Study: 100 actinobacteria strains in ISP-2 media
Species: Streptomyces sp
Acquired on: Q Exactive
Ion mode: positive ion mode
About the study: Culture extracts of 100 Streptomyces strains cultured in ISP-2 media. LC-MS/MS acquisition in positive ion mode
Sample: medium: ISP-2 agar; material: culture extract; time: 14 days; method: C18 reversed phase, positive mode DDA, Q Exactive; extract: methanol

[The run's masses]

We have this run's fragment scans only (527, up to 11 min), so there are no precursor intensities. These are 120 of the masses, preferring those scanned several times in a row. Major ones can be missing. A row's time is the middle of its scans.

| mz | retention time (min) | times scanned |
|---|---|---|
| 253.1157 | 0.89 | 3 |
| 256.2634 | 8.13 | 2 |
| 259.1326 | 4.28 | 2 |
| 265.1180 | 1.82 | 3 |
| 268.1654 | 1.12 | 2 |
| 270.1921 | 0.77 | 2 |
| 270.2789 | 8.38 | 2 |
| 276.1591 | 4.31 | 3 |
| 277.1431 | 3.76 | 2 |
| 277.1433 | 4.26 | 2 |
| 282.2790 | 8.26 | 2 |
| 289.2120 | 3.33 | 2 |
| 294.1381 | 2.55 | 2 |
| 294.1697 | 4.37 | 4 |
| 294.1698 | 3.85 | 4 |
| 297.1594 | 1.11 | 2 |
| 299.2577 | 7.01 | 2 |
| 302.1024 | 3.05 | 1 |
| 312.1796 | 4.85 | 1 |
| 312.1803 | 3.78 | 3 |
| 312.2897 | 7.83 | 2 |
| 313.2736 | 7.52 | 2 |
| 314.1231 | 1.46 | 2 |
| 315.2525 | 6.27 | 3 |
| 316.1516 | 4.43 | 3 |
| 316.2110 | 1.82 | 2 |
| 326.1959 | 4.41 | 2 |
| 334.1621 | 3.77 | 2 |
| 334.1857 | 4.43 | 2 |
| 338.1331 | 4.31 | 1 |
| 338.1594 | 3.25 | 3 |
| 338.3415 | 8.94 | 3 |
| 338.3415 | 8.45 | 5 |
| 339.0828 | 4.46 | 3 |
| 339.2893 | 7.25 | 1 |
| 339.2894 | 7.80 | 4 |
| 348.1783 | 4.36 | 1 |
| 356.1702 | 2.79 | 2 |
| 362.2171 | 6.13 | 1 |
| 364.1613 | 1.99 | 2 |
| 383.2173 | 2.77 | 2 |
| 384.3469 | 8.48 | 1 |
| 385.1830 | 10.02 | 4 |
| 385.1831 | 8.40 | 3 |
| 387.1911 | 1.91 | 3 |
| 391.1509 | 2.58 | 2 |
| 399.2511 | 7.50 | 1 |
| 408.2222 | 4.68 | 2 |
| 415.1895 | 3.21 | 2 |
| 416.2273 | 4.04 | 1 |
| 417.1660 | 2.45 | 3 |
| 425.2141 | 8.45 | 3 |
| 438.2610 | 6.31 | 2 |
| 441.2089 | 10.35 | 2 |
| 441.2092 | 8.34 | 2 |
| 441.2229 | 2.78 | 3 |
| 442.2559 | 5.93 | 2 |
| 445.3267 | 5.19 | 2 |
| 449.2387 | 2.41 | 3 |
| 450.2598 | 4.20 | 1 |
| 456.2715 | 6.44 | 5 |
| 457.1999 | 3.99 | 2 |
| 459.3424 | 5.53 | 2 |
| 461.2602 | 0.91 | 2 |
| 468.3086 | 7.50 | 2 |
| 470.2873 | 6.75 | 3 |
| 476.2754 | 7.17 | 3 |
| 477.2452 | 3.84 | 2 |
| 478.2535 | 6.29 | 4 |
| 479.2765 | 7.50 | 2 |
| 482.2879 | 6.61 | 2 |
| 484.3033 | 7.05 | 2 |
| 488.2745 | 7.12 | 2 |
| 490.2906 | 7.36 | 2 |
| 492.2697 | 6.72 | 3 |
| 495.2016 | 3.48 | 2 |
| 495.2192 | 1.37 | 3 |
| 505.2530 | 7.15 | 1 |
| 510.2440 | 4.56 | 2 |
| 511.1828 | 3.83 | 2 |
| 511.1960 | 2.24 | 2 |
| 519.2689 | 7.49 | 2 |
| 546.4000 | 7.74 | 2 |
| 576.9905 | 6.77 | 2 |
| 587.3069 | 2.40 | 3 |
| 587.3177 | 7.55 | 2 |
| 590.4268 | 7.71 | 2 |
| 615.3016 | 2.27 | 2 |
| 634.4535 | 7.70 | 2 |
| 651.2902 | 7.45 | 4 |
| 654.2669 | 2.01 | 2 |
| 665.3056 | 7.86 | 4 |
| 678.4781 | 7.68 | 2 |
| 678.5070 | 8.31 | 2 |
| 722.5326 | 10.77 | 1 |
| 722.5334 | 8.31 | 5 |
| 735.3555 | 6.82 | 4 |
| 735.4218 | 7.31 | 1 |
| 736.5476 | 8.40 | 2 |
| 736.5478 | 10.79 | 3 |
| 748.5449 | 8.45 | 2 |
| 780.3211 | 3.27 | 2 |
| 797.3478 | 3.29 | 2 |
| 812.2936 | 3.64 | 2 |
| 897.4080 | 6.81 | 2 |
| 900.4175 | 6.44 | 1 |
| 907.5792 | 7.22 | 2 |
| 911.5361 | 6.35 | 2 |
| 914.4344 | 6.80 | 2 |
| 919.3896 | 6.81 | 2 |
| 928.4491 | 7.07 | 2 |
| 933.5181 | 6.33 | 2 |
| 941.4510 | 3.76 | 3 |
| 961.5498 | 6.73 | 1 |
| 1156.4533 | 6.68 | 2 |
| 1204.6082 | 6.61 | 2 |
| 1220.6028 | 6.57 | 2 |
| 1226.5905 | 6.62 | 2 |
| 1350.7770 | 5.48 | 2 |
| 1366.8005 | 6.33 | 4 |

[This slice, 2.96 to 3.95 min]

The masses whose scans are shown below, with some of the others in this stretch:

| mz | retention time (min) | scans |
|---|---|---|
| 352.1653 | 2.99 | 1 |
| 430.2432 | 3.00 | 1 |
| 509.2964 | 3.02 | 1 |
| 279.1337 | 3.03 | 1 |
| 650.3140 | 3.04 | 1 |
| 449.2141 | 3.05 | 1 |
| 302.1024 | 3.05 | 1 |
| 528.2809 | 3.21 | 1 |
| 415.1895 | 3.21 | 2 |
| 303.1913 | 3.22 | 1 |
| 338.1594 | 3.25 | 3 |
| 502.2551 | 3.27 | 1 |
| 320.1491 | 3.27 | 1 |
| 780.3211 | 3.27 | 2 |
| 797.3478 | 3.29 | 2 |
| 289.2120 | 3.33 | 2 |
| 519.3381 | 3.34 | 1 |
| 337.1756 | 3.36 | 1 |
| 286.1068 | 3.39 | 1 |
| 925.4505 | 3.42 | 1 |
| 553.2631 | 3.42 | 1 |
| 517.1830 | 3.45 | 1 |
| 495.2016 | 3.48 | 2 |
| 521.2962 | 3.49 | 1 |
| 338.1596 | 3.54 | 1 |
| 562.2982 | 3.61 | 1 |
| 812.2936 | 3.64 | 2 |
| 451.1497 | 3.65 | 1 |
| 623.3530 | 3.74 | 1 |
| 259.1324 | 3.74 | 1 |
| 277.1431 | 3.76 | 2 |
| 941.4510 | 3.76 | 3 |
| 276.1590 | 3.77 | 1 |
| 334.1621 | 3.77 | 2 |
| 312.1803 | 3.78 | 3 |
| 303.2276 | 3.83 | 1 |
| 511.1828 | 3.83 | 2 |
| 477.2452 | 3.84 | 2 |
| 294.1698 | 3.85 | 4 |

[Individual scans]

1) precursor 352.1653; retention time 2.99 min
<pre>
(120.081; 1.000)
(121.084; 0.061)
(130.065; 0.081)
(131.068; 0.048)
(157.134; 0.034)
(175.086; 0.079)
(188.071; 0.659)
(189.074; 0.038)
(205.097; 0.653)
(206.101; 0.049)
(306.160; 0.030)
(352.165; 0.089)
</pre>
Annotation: [M+H]+ of H-phe-trp-oh (C20H21N3O3); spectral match. NC(Cc1ccccc1)C(=O)NC(Cc1c[nH]c2ccccc12)C(=O)O. Belongs to Organic acids and derivatives > Carboxylic acids and derivatives.
Assigned peaks:
120.081 C8H10N+ phenylalanine immonium
130.065 C9H8N+ indolylmethyl (quinolinium)
175.086 C10H11N2O+
188.071 C11H10NO2+ (*C(Cc1c[nH]c2ccccc12)C(=O)O)
205.097 C11H13N2O2+ (*NC(Cc1c[nH]c2ccccc12)C(=O)O)
306.160 C19H20N3O+
352.165 C20H22N3O3+ precursor

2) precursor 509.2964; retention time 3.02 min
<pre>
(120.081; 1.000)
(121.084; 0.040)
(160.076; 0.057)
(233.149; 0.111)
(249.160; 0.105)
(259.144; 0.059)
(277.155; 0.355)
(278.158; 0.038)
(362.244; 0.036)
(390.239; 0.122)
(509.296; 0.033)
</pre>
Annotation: Tentative formulas, best first: C25H41N4O7+ 0.12. Small ions: 120.081 C8H10N+.

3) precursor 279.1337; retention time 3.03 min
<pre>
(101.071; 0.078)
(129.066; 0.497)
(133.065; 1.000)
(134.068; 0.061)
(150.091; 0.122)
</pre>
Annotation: Likely formula C14H18N2O4 ([M+H]+, ion C14H19N2O4+). Likely class: Carboxylic acids and derivatives.
Assigned peaks:
101.071 C4H9N2O+
129.066 C5H9N2O2+
133.065 C9H9O+
150.091 C9H12NO+
Possible structures for C14H18N2O4 [M+H]+ (probability):
5-amino-2-[(3,5-dimethylbenzoyl)amino]-5-oxopentanoic acid, Cc1cc(C)cc(C(=O)NC(CCC(N)=O)C(=O)O)c1 (in silico) (6%)
5-amino-2-[(4-ethylbenzoyl)amino]-5-oxopentanoic acid, CCc1ccc(C(=O)NC(CCC(N)=O)C(=O)O)cc1 (in silico) (5%)
something else (89%)

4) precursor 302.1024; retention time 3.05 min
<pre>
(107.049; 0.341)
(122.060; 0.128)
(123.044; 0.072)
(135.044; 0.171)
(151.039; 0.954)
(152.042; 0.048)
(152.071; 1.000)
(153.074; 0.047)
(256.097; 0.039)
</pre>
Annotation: Likely formula C16H15NO5 ([M+H]+, ion C16H16NO5+). Likely class: Carboxylic acids and derivatives.
Assigned peaks:
107.049 C7H7O+
122.060 C7H8NO+
123.044 C7H7O2+
135.044 C8H7O2+
151.039 C8H7O3+
152.071 C8H10NO2+
Possible structures for C16H15NO5 [M+H]+ (probability):
O=C(Cc1ccc(O)cc1)NC(C(=O)O)c1ccc(O)cc1 (in silico) (19%)
something else (81%)

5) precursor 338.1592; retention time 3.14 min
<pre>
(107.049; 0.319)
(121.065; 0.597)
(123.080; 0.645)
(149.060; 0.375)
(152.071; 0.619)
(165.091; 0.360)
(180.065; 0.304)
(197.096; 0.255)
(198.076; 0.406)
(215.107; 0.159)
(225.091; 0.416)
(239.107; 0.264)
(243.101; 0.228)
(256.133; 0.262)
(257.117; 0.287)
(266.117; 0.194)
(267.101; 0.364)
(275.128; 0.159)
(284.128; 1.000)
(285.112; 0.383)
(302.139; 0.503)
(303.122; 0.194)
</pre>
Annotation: Ion formula C17H24NO6+; adduct and structure open.
Assigned peaks:
107.049 C7H7O+
121.065 C8H9O+
149.060 C9H9O2+
152.071 C8H10NO2+
165.091 C10H13O2+
180.065 C9H10NO3+
197.096 C14H13O+
198.076 C9H12NO4+
215.107 C14H15O2+
225.091 C15H13O2+
239.107 C16H15O2+
243.101 C15H15O3+
256.133 C16H18NO2+
257.117 C16H17O3+
266.117 C17H16NO2+
267.101 C17H15O3+
275.128 C16H19O4+
284.128 C17H18NO3+
285.112 C17H17O4+
302.139 C17H20NO4+
303.122 C17H19O5+

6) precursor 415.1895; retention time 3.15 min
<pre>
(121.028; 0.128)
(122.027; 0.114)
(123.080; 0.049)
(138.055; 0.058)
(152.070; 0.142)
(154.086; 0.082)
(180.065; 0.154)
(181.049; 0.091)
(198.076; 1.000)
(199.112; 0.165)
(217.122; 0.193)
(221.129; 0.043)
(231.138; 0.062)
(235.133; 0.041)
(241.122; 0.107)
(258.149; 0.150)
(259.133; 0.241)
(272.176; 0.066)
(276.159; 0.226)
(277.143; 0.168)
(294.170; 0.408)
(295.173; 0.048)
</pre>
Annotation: Likely formula C19H30N2O6S ([M+H]+, ion C19H31N2O6S+).
Assigned peaks:
121.028 C7H5O2+
122.027 C3H8NO2S+
138.055 C7H8NO2+
152.070 C8H10NO2+
154.086 C8H12NO2+
180.065 C9H10NO3+
181.049 C9H9O4+
198.076 C9H12NO4+
199.112 C14H15O+
217.122 C14H17O2+
221.129 C12H17N2O2+
231.138 C15H19O2+
235.133 C14H19O3+
258.149 C16H20NO2+
259.133 C16H19O3+
276.159 C16H22NO3+
277.143 C16H21O4+
294.170 C16H24NO4+

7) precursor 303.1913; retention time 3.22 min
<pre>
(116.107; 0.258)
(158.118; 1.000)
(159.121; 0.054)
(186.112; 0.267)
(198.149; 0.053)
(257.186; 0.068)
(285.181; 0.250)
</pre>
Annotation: Likely formula C14H26N2O5 ([M+H]+, ion C14H27N2O5+). Likely class: Carboxylic acids and derivatives.
Assigned peaks:
116.107 C6H14NO+
158.118 C8H16NO2+
186.112 C9H16NO3+
198.149 C11H20NO2+
257.186 C13H25N2O3+
285.181 C14H25N2O4+

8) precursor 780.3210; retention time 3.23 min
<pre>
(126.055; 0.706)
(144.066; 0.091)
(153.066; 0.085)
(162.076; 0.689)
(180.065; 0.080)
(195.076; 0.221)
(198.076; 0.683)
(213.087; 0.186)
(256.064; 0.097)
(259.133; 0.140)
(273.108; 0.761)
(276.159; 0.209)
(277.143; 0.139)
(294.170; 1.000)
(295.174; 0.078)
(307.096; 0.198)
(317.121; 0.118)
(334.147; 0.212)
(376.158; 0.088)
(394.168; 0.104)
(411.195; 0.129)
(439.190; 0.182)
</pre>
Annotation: Small ions: 144.066 C6H10NO3+.

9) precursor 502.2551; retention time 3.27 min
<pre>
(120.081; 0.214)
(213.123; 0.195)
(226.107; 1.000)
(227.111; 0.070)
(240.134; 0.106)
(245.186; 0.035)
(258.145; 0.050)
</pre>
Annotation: Ion formula probably C26H36N3O7+. This ion alone may not settle the call.
Assigned peaks:
120.081 C8H10N+
213.123 C10H17N2O3+
226.107 C11H16NO4+
240.134 C11H18N3O3+
258.145 C11H20N3O4+

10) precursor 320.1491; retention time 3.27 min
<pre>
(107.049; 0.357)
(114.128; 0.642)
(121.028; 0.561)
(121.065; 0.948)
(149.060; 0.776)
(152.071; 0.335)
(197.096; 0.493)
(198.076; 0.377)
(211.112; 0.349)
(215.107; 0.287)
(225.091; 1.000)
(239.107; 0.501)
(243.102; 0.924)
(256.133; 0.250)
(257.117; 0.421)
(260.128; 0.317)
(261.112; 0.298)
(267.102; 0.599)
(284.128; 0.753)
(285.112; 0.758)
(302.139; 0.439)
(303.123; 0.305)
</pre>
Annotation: Likely formula C17H21NO5 ([M+H]+, ion C17H22NO5+).
Assigned peaks:
107.049 C7H7O+
114.128 C7H16N+
121.028 C7H5O2+
121.065 C8H9O+
149.060 C9H9O2+
152.071 C8H10NO2+
197.096 C14H13O+
198.076 C9H12NO4+
211.112 C15H15O+
215.107 C14H15O2+
225.091 C15H13O2+
239.107 C16H15O2+
243.102 C15H15O3+
256.133 C16H18NO2+
257.117 C16H17O3+
260.128 C15H18NO3+
261.112 C15H17O4+
267.102 C17H15O3+
284.128 C17H18NO3+
285.112 C17H17O4+
302.139 C17H20NO4+
303.123 C17H19O5+

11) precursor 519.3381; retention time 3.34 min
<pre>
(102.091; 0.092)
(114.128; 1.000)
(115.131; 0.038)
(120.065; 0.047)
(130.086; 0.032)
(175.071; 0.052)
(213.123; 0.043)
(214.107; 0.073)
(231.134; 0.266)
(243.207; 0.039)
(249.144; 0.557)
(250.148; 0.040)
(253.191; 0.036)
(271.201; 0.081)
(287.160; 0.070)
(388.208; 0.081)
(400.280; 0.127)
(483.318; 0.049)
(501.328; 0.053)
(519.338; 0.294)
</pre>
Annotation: Likely formula C24H46N4O8 ([M+H]+, ion C24H47N4O8+).
Assigned peaks:
102.091 C5H12NO+
114.128 C7H16N+
120.065 C4H10NO3+
175.071 C6H11N2O4+
213.123 C10H17N2O3+
214.107 C10H16NO4+
231.134 C10H19N2O4+
249.144 C10H21N2O5+
271.201 C14H27N2O3+
287.160 C13H23N2O5+
388.208 C17H30N3O7+
400.280 C20H38N3O5+
483.318 C24H43N4O6+
501.328 C24H45N4O7+
519.338 C24H47N4O8+ precursor

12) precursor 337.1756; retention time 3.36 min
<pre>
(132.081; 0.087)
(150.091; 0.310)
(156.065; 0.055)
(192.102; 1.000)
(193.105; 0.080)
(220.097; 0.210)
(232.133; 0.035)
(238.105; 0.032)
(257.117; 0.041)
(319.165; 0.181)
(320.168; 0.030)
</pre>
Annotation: Likely formula C17H24N2O5 ([M+H]+, ion C17H25N2O5+).
Assigned peaks:
132.081 C9H10N+
150.091 C9H12NO+
156.065 C7H10NO3+
192.102 C11H14NO2+
220.097 C12H14NO3+
257.117 C16H17O3+
319.165 C17H23N2O4+

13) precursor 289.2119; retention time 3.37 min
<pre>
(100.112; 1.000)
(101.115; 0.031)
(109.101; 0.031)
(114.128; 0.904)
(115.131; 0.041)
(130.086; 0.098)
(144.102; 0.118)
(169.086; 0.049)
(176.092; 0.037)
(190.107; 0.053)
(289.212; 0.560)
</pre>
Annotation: Likely formula C14H28N2O4 ([M+H]+, ion C14H29N2O4+).
Assigned peaks:
100.112 C6H14N+
114.128 C7H16N+
130.086 C6H12NO2+
144.102 C7H14NO2+
190.107 C8H16NO4+
289.212 C14H29N2O4+ precursor
Possible structures for C14H28N2O4 [M+H]+ (probability):
valinoctin B, CCC(C)CCC(N)C(O)C(=O)NC(C(=O)O)C(C)C (8%)
CCCCCCC(N)C(O)C(=O)NC(C(=O)O)C(C)C (in silico) (4%)
something else (88%)

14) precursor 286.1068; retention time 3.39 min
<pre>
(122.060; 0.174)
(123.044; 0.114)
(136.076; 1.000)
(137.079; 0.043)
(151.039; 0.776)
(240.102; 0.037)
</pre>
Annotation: Tentatively 2-(4-hydroxyphenyl)-2-[(2-phenylacetyl)amino]acetic acid, O=C(Cc1ccccc1)NC(C(=O)O)c1ccc(O)cc1 (C16H15NO4, [M+H]+). Likely class: Carboxylic acids and derivatives.
Assigned peaks:
122.060 C7H8NO+
123.044 C7H7O2+
136.076 C8H10NO+
151.039 C8H7O3+
Possible structures for C16H15NO4 [M+H]+ (probability):
2-(4-hydroxyphenyl)-2-[(2-phenylacetyl)amino]acetic acid, O=C(Cc1ccccc1)NC(C(=O)O)c1ccc(O)cc1 (55%)
something else (45%)

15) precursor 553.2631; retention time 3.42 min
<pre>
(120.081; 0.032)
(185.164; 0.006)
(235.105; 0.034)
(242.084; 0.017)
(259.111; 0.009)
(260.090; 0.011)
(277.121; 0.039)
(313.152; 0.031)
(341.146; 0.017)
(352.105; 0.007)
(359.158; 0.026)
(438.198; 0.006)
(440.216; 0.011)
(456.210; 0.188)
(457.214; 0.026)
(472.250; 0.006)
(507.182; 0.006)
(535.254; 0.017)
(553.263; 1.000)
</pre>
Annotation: Likely formula C27H38N4O7 ([M+Na]+, ion C27H38N4NaO7+).
Assigned peaks:
120.081 C8H10N+
259.111 C19H15O+
260.090 C12H15NNaO4+
313.152 C16H22N2NaO3+
456.210 C22H31N3NaO6+
535.254 C27H36N4NaO6+
553.263 C27H38N4NaO7+ precursor

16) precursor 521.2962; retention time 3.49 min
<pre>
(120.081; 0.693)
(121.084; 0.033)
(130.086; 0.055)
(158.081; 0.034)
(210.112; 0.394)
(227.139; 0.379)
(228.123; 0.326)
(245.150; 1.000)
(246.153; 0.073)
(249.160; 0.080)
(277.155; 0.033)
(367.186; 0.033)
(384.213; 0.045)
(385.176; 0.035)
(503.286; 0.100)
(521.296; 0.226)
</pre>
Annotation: Likely formula C26H40N4O7 ([M+H]+, ion C26H41N4O7+).
Assigned peaks:
120.081 C8H10N+
130.086 C6H12NO2+
210.112 C11H16NO3+
227.139 C11H19N2O3+
228.123 C11H18NO4+
245.150 C11H21N2O4+
249.160 C14H21N2O2+
384.213 C18H30N3O6+
503.286 C26H39N4O6+
521.296 C26H41N4O7+ precursor

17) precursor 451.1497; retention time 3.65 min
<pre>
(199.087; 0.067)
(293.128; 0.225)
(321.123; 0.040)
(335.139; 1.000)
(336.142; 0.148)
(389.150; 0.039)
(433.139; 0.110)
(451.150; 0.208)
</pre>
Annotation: Ion formula probably C24H23N2O7+.
Assigned peaks:
199.087 C12H11N2O+
293.128 C18H17N2O2+
335.139 C20H19N2O3+
433.139 C24H21N2O6+
451.150 C24H23N2O7+ precursor

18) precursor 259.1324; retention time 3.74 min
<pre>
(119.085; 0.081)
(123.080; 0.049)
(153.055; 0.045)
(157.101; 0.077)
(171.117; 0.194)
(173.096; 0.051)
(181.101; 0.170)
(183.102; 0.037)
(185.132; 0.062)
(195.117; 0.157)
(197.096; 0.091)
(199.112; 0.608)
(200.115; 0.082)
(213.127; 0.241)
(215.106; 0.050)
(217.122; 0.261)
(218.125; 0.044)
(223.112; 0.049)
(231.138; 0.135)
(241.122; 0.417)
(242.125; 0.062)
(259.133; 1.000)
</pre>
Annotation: Ion formula C16H19O3+; adduct and structure open.
Assigned peaks:
119.085 C9H11+
153.055 C8H9O3+
157.101 C12H13+
171.117 C13H15+
173.096 C12H13O+
181.101 C14H13+
183.102 C10H15O3+
185.132 C14H17+
195.117 C15H15+
197.096 C14H13O+
199.112 C14H15O+
213.127 C15H17O+
215.106 C14H15O2+
217.122 C14H17O2+
223.112 C16H15O+
231.138 C15H19O2+
241.122 C16H17O2+
259.133 C16H19O3+ precursor

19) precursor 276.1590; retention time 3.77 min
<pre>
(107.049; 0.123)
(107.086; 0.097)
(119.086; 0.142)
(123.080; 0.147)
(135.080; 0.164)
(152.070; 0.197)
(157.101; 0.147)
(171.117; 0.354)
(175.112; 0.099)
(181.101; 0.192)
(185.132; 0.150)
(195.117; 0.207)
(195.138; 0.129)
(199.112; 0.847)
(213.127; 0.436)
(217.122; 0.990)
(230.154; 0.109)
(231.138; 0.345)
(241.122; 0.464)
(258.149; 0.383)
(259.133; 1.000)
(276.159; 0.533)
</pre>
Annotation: Ion formula C16H22NO3+; adduct and structure open.
Assigned peaks:
107.049 C7H7O+
107.086 C8H11+
119.086 C9H11+
135.080 C9H11O+
152.070 C8H10NO2+
157.101 C12H13+
171.117 C13H15+
175.112 C12H15O+
181.101 C14H13+
185.132 C14H17+
195.117 C15H15+
195.138 C12H19O2+
199.112 C14H15O+
213.127 C15H17O+
217.122 C14H17O2+
230.154 C15H20NO+
231.138 C15H19O2+
241.122 C16H17O2+
258.149 C16H20NO2+
259.133 C16H19O3+
276.159 C16H22NO3+ precursor

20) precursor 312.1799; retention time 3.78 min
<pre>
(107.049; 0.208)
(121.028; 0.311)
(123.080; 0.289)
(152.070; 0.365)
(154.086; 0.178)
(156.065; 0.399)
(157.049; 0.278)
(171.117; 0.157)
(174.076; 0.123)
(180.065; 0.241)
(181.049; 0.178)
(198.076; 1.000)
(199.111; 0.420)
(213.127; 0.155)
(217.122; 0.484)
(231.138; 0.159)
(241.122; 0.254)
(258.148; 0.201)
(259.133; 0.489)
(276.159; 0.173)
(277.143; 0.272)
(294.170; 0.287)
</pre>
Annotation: Ion formula C16H26NO5+; adduct and structure open.
Assigned peaks:
107.049 C7H7O+
121.028 C7H5O2+
152.070 C8H10NO2+
154.086 C8H12NO2+
156.065 C7H10NO3+
157.049 C7H9O4+
171.117 C13H15+
174.076 C7H12NO4+
180.065 C9H10NO3+
181.049 C9H9O4+
198.076 C9H12NO4+
199.111 C14H15O+
213.127 C15H17O+
217.122 C14H17O2+
231.138 C15H19O2+
241.122 C16H17O2+
258.148 C16H20NO2+
259.133 C16H19O3+
276.159 C16H22NO3+
277.143 C16H21O4+
294.170 C16H24NO4+

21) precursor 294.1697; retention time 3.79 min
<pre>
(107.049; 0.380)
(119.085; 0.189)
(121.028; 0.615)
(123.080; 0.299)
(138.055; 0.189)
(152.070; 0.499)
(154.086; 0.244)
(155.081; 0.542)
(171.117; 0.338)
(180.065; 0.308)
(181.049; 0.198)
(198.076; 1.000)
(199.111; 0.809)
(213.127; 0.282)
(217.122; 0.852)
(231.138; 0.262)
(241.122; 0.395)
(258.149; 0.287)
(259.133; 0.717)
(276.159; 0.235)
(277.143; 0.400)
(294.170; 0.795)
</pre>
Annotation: Ion formula C16H24NO4+; adduct and structure open.
Assigned peaks:
107.049 C7H7O+
119.085 C9H11+
121.028 C7H5O2+
138.055 C7H8NO2+
152.070 C8H10NO2+
154.086 C8H12NO2+
171.117 C13H15+
180.065 C9H10NO3+
181.049 C9H9O4+
198.076 C9H12NO4+
199.111 C14H15O+
213.127 C15H17O+
217.122 C14H17O2+
231.138 C15H19O2+
241.122 C16H17O2+
258.149 C16H20NO2+
259.133 C16H19O3+
276.159 C16H22NO3+
277.143 C16H21O4+
294.170 C16H24NO4+ precursor

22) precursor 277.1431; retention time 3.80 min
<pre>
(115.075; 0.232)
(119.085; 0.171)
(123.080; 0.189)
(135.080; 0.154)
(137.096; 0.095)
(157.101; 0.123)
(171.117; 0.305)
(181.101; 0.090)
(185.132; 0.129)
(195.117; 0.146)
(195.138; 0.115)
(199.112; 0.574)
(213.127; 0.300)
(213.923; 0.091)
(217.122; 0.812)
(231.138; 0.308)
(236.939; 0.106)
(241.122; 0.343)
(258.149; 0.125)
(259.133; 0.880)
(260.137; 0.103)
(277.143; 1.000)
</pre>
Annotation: Ion formula C16H21O4+; adduct and structure open.
Assigned peaks:
115.075 C6H11O2+
119.085 C9H11+
135.080 C9H11O+
137.096 C9H13O+
157.101 C12H13+
171.117 C13H15+
181.101 C14H13+
185.132 C14H17+
195.117 C15H15+
195.138 C12H19O2+
199.112 C14H15O+
213.127 C15H17O+
217.122 C14H17O2+
231.138 C15H19O2+
241.122 C16H17O2+
259.133 C16H19O3+
277.143 C16H21O4+ precursor

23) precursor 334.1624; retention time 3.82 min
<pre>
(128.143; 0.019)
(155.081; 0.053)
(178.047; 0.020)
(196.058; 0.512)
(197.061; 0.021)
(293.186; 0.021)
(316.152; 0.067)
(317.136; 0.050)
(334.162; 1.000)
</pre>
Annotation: Likely formula C16H25NO5 ([M+Na]+, ion C16H25NNaO5+).
Assigned peaks:
196.058 C7H11NNaO4+
316.152 C16H23NNaO4+
317.136 C16H22NaO5+
334.162 C16H25NNaO5+ precursor

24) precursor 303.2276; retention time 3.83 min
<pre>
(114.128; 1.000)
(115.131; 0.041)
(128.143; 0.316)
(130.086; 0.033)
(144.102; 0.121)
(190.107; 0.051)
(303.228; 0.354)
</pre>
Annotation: Likely formula C15H30N2O4 ([M+H]+, ion C15H31N2O4+). Likely class: Peptidomimetics.
Assigned peaks:
114.128 C7H16N+
128.143 C8H18N+
144.102 C7H14NO2+
190.107 C8H16NO4+
303.228 C15H31N2O4+ precursor

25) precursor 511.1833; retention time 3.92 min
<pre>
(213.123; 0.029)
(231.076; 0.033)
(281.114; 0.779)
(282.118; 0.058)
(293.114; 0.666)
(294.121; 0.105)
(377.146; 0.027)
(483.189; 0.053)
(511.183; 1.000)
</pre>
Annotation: Likely formula C26H22N8O4 ([M+H]+, ion C26H23N8O4+). Likely class: Indoles and derivatives.
Assigned peaks:
231.076 C12H11N2O3+
281.114 C14H13N6O+
293.114 C15H13N6O+
294.121 C12H16N5O4+
483.189 C25H23N8O3+
511.183 C26H23N8O4+ precursor
Possible structures for C26H22N8O4 [M+H]+ (probability):
Guanitrypmycin A2-1, Cn1c(C23CC4C(=O)NC(=Cc5ccc(O)cc5)C(=O)N4C2Nc2ccccc23)nc2c(=O)[nH]c(N)nc21 (50%)
something else (50%)

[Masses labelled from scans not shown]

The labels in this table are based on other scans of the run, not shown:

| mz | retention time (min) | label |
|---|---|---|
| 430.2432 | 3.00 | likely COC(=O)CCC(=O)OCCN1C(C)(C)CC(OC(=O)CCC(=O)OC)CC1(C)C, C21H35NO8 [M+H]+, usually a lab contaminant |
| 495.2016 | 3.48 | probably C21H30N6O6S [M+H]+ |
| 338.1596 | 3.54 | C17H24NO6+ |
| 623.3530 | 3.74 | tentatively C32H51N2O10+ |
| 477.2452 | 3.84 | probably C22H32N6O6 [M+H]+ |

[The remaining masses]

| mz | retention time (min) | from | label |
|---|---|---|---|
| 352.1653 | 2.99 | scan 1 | putatively H-phe-trp-oh, C20H21N3O3 [M+H]+ |
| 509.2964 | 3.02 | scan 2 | unknown |
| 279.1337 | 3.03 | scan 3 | probably C14H18N2O4 [M+H]+ |
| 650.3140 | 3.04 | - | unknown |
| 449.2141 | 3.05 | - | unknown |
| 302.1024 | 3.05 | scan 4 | probably C16H15NO5 [M+H]+ |
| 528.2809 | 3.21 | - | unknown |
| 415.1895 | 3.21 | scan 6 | probably C19H30N2O6S [M+H]+ |
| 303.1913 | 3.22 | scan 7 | probably C14H26N2O5 [M+H]+ |
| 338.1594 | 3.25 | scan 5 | C17H24NO6+ |
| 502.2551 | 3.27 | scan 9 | tentatively C26H36N3O7+ |
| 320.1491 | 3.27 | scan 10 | probably C17H21NO5 [M+H]+ |
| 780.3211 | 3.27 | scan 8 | unknown |
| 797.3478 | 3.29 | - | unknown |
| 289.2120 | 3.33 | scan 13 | probably C14H28N2O4 [M+H]+ |
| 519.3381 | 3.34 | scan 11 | probably C24H46N4O8 [M+H]+ |
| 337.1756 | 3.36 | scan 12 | probably C17H24N2O5 [M+H]+ |
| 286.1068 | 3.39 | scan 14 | tentatively 2-(4-hydroxyphenyl)-2-[(2-phenylacetyl)amino]acetic acid, C16H15NO4 [M+H]+ |
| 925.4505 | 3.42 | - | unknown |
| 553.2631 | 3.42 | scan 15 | probably C27H38N4O7 [M+Na]+ |
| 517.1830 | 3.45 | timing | probably [M+Na]+ of the molecule that gives 495.2016 (C21H30N6O6S) |
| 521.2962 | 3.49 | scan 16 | probably C26H40N4O7 [M+H]+ |
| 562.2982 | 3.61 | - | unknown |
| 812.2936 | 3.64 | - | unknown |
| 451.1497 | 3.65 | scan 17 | tentatively C24H23N2O7+ |
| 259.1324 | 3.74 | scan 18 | C16H19O3+ |
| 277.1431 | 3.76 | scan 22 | C16H21O4+ |
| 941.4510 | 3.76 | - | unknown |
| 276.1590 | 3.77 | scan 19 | C16H22NO3+ |
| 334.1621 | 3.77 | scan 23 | probably C16H25NO5 [M+Na]+ |
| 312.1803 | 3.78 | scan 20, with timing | probably [M+H]+ of the molecule that gives 334.1621 (C16H25NO5) |
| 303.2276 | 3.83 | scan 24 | probably C15H30N2O4 [M+H]+ |
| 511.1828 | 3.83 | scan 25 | probably C26H22N8O4 [M+H]+ |
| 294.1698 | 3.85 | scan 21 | C16H24NO4+ |

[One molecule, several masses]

- At 3.48 min, 2 masses probably come from one molecule, C21H30N6O6S: 495.2016 [M+H]+ and 517.1830 [M+Na]+.
- At 3.77 min, 2 masses probably come from one molecule, C16H25NO5: 334.1621 [M+Na]+ and 312.1803 [M+H]+.